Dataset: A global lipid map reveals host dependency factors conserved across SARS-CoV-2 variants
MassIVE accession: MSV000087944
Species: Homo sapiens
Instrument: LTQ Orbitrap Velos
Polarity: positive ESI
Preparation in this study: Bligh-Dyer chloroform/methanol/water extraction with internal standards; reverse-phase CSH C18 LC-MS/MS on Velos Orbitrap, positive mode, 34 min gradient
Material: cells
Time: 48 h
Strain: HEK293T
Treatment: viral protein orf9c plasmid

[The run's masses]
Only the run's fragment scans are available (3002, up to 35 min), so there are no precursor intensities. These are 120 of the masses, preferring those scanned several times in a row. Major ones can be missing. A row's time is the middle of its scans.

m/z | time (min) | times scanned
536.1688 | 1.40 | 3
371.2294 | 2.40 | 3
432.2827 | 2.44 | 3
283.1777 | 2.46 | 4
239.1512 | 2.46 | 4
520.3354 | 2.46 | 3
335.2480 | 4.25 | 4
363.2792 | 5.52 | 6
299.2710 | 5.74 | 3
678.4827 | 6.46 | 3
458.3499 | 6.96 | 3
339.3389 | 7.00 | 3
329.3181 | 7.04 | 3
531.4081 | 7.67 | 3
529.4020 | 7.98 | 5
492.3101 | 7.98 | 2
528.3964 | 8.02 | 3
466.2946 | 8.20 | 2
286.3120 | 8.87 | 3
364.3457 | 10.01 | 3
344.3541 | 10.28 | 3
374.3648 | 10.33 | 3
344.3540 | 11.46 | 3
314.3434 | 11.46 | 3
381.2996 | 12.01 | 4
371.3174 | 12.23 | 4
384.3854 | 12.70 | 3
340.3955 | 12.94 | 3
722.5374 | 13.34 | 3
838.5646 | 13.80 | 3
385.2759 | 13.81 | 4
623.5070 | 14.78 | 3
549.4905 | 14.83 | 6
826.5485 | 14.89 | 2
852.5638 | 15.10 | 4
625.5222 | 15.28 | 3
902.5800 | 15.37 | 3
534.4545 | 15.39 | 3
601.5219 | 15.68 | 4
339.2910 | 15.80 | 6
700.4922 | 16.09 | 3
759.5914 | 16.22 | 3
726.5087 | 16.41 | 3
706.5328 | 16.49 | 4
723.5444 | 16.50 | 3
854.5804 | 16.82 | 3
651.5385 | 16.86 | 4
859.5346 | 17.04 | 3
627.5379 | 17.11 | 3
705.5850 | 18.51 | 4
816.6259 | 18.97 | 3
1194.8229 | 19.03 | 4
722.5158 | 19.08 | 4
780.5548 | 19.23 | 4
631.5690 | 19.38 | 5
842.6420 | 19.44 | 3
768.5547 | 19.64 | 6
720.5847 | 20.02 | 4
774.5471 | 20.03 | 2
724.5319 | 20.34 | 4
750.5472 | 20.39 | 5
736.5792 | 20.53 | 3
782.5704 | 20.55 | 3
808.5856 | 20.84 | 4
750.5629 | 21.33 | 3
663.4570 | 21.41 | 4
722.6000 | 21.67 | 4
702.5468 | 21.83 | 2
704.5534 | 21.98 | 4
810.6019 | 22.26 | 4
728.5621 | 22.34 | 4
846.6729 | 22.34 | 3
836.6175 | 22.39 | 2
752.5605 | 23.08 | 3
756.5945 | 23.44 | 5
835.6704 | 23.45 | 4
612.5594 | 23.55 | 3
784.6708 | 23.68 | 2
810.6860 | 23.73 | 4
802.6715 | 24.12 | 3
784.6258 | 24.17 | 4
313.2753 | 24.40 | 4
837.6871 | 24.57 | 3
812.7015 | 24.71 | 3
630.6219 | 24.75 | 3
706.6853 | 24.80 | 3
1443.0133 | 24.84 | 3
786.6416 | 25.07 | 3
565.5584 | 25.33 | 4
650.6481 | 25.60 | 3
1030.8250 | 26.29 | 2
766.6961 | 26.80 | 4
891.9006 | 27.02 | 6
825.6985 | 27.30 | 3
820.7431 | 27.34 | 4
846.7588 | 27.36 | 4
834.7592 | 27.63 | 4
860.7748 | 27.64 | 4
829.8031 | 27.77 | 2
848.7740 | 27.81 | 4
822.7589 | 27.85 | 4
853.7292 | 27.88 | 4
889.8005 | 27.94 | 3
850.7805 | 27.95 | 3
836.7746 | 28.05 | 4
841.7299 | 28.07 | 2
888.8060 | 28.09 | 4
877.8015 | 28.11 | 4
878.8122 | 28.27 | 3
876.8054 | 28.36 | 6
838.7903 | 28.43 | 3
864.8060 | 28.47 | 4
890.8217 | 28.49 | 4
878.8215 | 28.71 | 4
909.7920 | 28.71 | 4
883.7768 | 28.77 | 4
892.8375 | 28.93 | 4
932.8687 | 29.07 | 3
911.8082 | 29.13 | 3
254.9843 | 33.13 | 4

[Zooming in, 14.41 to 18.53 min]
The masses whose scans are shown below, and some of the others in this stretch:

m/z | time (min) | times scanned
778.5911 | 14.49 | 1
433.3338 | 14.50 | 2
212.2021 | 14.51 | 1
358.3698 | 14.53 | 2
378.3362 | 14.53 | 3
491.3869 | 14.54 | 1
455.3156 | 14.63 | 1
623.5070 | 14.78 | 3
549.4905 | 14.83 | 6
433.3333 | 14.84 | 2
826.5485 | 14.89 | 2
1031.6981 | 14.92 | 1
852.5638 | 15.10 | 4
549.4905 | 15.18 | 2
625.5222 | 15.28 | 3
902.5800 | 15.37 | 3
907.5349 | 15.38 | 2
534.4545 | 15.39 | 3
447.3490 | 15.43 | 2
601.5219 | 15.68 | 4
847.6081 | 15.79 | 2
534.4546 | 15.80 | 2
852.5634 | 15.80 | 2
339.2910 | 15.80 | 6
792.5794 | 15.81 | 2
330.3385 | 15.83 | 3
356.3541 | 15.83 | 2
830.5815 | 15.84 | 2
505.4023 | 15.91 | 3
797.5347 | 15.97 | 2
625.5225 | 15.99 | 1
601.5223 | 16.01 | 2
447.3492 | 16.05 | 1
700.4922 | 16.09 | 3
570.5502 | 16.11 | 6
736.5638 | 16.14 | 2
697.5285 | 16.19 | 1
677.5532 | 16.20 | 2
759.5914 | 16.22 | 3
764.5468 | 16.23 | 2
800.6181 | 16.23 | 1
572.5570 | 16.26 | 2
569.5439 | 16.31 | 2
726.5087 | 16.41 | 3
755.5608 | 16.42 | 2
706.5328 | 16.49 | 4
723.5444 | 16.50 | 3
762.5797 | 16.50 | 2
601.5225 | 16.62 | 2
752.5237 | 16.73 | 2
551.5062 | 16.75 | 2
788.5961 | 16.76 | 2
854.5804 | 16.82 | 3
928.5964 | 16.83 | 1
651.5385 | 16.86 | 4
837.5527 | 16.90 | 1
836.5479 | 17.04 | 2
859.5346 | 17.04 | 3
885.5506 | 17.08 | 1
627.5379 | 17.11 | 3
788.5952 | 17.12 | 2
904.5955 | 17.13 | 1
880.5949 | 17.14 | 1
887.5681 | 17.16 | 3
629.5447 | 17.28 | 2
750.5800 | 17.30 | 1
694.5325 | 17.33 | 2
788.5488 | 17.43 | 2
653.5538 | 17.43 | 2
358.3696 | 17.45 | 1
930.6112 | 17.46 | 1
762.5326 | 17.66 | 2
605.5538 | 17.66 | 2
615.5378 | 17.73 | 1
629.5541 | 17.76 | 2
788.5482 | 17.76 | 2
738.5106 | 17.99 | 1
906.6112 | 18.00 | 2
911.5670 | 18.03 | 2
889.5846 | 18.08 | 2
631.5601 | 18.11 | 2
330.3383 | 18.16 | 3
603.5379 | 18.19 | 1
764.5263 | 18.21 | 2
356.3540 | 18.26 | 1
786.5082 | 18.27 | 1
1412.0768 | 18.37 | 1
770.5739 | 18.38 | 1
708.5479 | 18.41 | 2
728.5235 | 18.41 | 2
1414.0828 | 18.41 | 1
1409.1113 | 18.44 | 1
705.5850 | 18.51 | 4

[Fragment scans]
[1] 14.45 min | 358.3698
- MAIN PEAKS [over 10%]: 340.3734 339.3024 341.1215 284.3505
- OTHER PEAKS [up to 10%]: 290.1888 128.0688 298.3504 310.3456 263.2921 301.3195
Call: Ion formula probably C22H48NO2+. Much of the strong signal is not assigned to this ion.

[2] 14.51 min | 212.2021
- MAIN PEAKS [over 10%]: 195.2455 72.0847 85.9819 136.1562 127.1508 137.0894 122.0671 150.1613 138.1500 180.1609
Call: Ion formula probably C13H26NO+. This scan alone may not settle the call. Much of the strong signal is not assigned to this ion.

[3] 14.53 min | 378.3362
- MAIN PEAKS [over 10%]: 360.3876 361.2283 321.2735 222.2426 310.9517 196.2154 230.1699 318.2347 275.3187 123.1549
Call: The ion is C22H45NNaO2+. This ion alone may not settle the call. Much of the strong signal is not assigned to this ion.

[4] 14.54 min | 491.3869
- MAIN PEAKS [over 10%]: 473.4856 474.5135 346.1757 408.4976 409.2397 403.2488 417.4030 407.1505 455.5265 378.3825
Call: The ion is C29H51N2O4+. This scan alone may not settle the call. Much of the strong signal is not assigned to this ion.

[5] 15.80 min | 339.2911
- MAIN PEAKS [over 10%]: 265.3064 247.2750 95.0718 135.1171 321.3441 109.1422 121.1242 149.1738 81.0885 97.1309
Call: Ion formula probably C21H39O3+. Much of the strong signal is not assigned to this ion.

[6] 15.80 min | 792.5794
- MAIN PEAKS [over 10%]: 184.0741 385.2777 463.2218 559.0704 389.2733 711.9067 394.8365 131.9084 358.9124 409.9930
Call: C42H83NO10P+; most likely C42H82NO10P as [M+H]+. No structure assigned.

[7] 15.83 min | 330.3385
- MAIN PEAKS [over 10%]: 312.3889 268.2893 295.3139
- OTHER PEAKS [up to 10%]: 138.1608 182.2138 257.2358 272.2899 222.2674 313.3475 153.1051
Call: Ion formula probably C20H44NO2+. Much of the strong signal is not assigned to this ion.

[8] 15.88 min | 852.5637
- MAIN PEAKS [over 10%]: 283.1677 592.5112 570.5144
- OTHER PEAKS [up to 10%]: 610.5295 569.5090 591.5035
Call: Ion formula probably C43H83NO13P+.

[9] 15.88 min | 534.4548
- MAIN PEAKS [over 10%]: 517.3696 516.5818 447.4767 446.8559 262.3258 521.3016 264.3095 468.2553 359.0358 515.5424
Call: Ion formula probably C33H60NO4+. This scan alone may not settle the call. Much of the strong signal is not assigned to this ion.

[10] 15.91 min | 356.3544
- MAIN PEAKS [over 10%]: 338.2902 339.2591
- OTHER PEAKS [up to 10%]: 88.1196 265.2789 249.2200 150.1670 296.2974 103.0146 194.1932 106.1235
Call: The ion is C22H46NO2+. Much of the strong signal is not assigned to this ion.

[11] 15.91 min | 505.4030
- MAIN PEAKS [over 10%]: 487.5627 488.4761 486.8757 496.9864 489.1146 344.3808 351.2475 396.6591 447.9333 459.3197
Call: Ion formula probably C30H53N2O4+. This scan alone may not settle the call. Much of the strong signal is not assigned to this ion.

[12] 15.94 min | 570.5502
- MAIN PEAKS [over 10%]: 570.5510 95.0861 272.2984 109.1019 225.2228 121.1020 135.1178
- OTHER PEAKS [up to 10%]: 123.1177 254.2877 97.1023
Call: By mass alone: 135.1178 C10H15+, 123.1177 C9H15+, 121.1020 C9H13+, 109.1019 C8H13+, 95.0861 C7H11+. No confident formula. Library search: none.

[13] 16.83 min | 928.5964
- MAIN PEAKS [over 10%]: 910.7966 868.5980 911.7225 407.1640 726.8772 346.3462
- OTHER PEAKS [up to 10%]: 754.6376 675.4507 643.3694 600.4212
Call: Ion formula probably C49H87NO13P+.

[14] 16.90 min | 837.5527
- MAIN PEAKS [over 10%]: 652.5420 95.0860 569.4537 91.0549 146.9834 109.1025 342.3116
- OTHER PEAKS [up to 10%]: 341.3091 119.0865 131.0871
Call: The ion is C46H79NO10P+. What was isolated is the M+1 isotope of that ion.

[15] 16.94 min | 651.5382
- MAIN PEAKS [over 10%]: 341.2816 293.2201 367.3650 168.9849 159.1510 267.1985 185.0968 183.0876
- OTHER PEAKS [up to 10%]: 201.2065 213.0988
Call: Ion formula probably C43H71O4+.

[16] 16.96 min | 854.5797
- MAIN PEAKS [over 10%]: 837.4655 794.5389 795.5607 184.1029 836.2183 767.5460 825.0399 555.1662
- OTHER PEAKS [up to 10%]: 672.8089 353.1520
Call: Ion formula probably C43H85NO13P+. Much of the strong signal is not assigned to this ion.

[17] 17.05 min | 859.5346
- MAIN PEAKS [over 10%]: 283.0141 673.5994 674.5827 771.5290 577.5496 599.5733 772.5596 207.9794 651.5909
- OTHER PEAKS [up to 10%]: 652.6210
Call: Likely the lipid PI 34:1 (C43H81O13P, [M+Na]+).

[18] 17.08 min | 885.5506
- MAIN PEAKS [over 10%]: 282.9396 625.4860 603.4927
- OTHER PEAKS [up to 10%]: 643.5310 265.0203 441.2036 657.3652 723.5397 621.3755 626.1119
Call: Ion formula probably C45H83NaO13P+. This scan alone may not settle the call. Much of the strong signal is not assigned to this ion.

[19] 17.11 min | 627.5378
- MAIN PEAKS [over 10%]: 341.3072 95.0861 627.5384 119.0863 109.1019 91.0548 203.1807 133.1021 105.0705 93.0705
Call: Ion formula probably C41H71O4+.

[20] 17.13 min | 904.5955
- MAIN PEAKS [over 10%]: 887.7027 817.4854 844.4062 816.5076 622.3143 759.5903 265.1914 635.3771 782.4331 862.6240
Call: Ion formula probably C47H87NO13P+.

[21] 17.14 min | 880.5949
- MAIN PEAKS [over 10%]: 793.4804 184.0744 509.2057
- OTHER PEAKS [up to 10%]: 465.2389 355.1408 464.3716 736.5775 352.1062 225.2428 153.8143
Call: Ion formula probably C45H87NO13P+. This scan alone may not settle the call.

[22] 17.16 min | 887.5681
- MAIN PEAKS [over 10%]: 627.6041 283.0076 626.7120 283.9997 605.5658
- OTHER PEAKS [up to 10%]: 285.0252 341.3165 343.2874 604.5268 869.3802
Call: Likely the lipid PI 38:4 (C47H83O13P, [M+H]+). This scan alone may not settle the call.

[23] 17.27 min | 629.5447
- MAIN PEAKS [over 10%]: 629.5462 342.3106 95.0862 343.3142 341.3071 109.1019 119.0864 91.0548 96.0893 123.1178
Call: By mass alone: 123.1178 C9H15+, 119.0864 C9H11+, 109.1019 C8H13+, 95.0862 C7H11+, 91.0548 C7H7+. Commonly read as 91.0548 (benzyl or tropylium), though other structures fit. No confident formula. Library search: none.

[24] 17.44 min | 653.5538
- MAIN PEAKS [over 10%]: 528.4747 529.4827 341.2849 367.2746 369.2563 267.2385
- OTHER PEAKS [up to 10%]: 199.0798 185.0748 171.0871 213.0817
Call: The ion is C43H73O4+. This scan alone may not settle the call. Much of the strong signal is not assigned to this ion.

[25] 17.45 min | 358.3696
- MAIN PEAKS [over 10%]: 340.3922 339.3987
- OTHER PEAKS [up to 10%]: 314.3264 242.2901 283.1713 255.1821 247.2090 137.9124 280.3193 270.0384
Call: The ion is C22H48NO2+. This scan alone may not settle the call. Much of the strong signal is not assigned to this ion.

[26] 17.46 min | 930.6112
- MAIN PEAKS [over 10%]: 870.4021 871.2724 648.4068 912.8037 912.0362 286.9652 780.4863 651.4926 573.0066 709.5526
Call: Ion formula probably C49H89NO13P+. Much of the strong signal is not assigned to this ion.

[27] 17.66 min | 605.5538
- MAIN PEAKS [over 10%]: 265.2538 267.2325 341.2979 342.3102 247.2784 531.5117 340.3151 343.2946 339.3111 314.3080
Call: Fragment formulas: 267.2325 C17H31O2+, 265.2538 C18H33O+. The ion is C39H73O4+.

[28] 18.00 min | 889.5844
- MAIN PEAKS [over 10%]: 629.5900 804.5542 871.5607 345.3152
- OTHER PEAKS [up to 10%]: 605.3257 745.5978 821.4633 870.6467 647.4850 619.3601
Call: Tentatively the lipid PI 38:3 (C47H85O13P, [M+H]+). This scan alone may not settle the call.

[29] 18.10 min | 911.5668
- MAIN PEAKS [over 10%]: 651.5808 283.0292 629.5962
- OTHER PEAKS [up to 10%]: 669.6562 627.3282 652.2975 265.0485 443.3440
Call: Elutes with scan 28, and together they fit one molecule, C47H85O13P, as [M+H]+ there and [M+Na]+ here. The ion is then C47H85NaO13P+.

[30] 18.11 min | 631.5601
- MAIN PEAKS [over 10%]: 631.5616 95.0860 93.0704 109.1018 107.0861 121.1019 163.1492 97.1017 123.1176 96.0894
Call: By mass alone: 121.1019 C9H13+, 109.1018 C8H13+, 107.0861 C8H11+, 95.0860 C7H11+, 93.0704 C7H9+. No confident formula. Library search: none.

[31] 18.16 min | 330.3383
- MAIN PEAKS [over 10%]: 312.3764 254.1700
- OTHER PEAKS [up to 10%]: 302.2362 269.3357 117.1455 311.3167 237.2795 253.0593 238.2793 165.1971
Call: Ion formula probably C20H44NO2+. Much of the strong signal is not assigned to this ion.

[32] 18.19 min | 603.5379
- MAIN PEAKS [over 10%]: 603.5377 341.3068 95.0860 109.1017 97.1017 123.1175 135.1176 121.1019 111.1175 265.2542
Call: C39H71O4+; most likely C39H72O5 as [M+H-H2O]+. No structure assigned.

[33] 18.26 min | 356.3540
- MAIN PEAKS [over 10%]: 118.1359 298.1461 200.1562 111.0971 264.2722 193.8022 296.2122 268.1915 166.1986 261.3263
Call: Ion formula probably C22H46NO2+.

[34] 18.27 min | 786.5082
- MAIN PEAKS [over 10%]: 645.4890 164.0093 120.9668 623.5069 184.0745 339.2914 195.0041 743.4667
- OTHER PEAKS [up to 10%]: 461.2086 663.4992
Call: Losses from the precursor: C2H8NO4P to 645.4890. Assigned product ions: 623.5069 C41H67O4+, 339.2914 C21H39O3+, 195.0041 C3H9NaO6P+, 164.0093 C2H8NNaO4P+. Ion formula probably C43H74NNaO8P+. Class: Glycerophospholipids.

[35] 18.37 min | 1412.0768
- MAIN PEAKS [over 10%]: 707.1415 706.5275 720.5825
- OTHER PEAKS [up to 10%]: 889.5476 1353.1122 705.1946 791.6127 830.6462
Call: Ion formula probably C76H153N2O16P2+. This ion alone may not settle the call. Much of the strong signal is not assigned to this ion.

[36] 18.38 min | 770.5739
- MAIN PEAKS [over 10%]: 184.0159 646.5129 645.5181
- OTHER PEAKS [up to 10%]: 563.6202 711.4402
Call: Ion formula probably C43H81NO8P+. Class: Glycerophospholipids.

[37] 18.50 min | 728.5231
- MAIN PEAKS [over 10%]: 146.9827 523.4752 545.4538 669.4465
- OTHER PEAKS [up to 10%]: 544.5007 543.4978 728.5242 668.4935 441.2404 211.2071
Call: Fragment formulas: 523.4752 C33H63O4+, 146.9827 C2H5NaO4P+. C38H76NNaO8P+; most likely C38H76NO8P as [M+Na]+. No structure assigned.

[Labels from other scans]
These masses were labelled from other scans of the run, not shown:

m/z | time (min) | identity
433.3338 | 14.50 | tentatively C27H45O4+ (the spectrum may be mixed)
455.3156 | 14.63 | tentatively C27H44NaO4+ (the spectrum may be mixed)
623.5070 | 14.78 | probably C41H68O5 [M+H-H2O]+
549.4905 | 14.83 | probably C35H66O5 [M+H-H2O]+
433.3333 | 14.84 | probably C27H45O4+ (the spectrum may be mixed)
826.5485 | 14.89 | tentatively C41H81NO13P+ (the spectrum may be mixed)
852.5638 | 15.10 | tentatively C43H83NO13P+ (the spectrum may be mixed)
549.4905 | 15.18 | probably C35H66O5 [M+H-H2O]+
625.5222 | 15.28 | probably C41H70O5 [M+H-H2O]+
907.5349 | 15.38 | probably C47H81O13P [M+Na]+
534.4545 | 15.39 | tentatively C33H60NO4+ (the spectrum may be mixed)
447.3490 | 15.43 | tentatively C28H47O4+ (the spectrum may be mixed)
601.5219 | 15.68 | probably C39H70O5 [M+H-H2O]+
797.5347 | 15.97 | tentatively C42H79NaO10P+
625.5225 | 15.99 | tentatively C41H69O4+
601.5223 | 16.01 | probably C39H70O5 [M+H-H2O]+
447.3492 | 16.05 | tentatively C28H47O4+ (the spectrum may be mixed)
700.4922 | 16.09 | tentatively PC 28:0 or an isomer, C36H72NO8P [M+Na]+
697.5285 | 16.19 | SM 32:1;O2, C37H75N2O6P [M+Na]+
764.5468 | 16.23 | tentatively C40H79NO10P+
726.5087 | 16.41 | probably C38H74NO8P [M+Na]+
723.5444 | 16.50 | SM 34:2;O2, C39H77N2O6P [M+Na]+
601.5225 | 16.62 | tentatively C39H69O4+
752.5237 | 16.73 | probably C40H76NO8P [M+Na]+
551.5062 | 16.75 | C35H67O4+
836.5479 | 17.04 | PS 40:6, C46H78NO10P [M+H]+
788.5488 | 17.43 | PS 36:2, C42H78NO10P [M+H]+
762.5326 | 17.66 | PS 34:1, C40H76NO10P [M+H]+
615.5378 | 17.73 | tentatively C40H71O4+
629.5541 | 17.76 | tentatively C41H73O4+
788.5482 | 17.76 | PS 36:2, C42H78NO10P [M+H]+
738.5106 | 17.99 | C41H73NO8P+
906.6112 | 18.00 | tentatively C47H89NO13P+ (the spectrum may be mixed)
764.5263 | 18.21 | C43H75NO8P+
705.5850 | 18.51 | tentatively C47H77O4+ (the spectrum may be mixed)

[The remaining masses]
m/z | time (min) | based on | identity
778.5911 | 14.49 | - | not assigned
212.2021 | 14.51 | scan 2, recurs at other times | tentatively C13H26NO+ (the spectrum may be mixed) (perhaps background, or a peak's tail)
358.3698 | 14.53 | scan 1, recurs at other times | tentatively C22H48NO2+ (the spectrum may be mixed) (perhaps background, or a peak's tail)
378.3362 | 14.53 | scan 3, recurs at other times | probably C22H45NNaO2+ (the spectrum may be mixed) (perhaps background, or a peak's tail)
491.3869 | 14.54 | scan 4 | probably C29H51N2O4+ (the spectrum may be mixed)
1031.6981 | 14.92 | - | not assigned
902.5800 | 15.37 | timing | probably [M+NH4]+ of the molecule that gives 907.5349 (C47H81O13P)
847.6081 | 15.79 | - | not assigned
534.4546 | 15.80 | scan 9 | tentatively C33H60NO4+ (the spectrum may be mixed)
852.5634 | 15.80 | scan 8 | tentatively C43H83NO13P+
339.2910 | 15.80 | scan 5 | tentatively C21H39O3+ (the spectrum may be mixed)
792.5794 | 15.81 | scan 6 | probably C42H82NO10P [M+H]+
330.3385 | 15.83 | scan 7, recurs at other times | tentatively C20H44NO2+ (the spectrum may be mixed) (perhaps background, or a peak's tail)
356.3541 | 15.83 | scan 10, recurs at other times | probably C22H46NO2+ (the spectrum may be mixed) (perhaps background, or a peak's tail)
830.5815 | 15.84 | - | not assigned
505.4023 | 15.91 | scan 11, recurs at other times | tentatively C30H53N2O4+ (the spectrum may be mixed) (perhaps background, or a peak's tail)
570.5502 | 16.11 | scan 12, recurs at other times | not assigned (perhaps background, or a peak's tail)
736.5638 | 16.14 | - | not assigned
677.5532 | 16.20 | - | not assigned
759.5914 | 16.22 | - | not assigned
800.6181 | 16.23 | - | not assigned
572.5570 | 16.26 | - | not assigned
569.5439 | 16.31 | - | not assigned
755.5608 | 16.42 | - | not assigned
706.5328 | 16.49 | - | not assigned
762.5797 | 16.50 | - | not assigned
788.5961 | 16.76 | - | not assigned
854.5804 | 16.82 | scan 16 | tentatively C43H85NO13P+ (the spectrum may be mixed)
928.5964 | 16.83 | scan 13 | tentatively C49H87NO13P+
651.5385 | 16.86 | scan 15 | tentatively C43H71O4+
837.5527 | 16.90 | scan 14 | perhaps an isotope peak of C46H79NO10P+
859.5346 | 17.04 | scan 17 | likely PI 34:1, C43H81O13P [M+Na]+
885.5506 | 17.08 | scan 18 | tentatively C45H83NaO13P+ (the spectrum may be mixed)
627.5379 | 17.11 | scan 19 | tentatively C41H71O4+
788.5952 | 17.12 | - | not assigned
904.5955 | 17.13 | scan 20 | tentatively C47H87NO13P+
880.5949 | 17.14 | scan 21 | tentatively C45H87NO13P+
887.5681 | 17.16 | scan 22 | likely PI 38:4, C47H83O13P [M+H]+
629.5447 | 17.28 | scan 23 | not assigned
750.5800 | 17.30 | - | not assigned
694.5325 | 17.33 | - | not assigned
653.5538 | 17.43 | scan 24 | probably C43H73O4+ (the spectrum may be mixed)
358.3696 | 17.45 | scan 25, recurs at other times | probably C22H48NO2+ (the spectrum may be mixed) (perhaps background, or a peak's tail)
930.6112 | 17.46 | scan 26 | tentatively C49H89NO13P+ (the spectrum may be mixed)
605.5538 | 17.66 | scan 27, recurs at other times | probably C39H73O4+ (perhaps background, or a peak's tail)
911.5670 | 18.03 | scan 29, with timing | probably [M+Na]+ of the molecule that gives 889.5846 (tentatively PI 38:3)
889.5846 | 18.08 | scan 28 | tentatively PI 38:3, C47H85O13P [M+H]+
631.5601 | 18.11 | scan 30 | not assigned
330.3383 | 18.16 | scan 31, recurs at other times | tentatively C20H44NO2+ (the spectrum may be mixed) (perhaps background, or a peak's tail)
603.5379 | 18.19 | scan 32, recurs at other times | probably C39H72O5 [M+H-H2O]+ (perhaps background, or a peak's tail)
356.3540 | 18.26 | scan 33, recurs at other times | tentatively C22H46NO2+ (perhaps background, or a peak's tail)
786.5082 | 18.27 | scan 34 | tentatively C43H74NNaO8P+
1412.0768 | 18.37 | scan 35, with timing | probably [2M+H]+ of the molecule that gives 728.5235 (C38H76NO8P)
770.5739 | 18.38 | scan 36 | tentatively C43H81NO8P+
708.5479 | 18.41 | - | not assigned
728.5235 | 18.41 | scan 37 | probably C38H76NO8P [M+Na]+
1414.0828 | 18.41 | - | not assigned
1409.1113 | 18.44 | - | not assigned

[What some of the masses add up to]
- At 15.38 min, 2 masses probably come from one molecule, C47H81O13P: 907.5349 [M+Na]+ and 902.5800 [M+NH4]+.
- At 18.08 min, 2 masses probably come from one molecule, tentatively PI 38:3 (C47H85O13P): 889.5846 [M+H]+ and 911.5670 [M+Na]+.
- At 18.41 min, 2 masses probably come from one molecule, C38H76NO8P: 728.5235 [M+Na]+ and 1412.0768 [2M+H]+.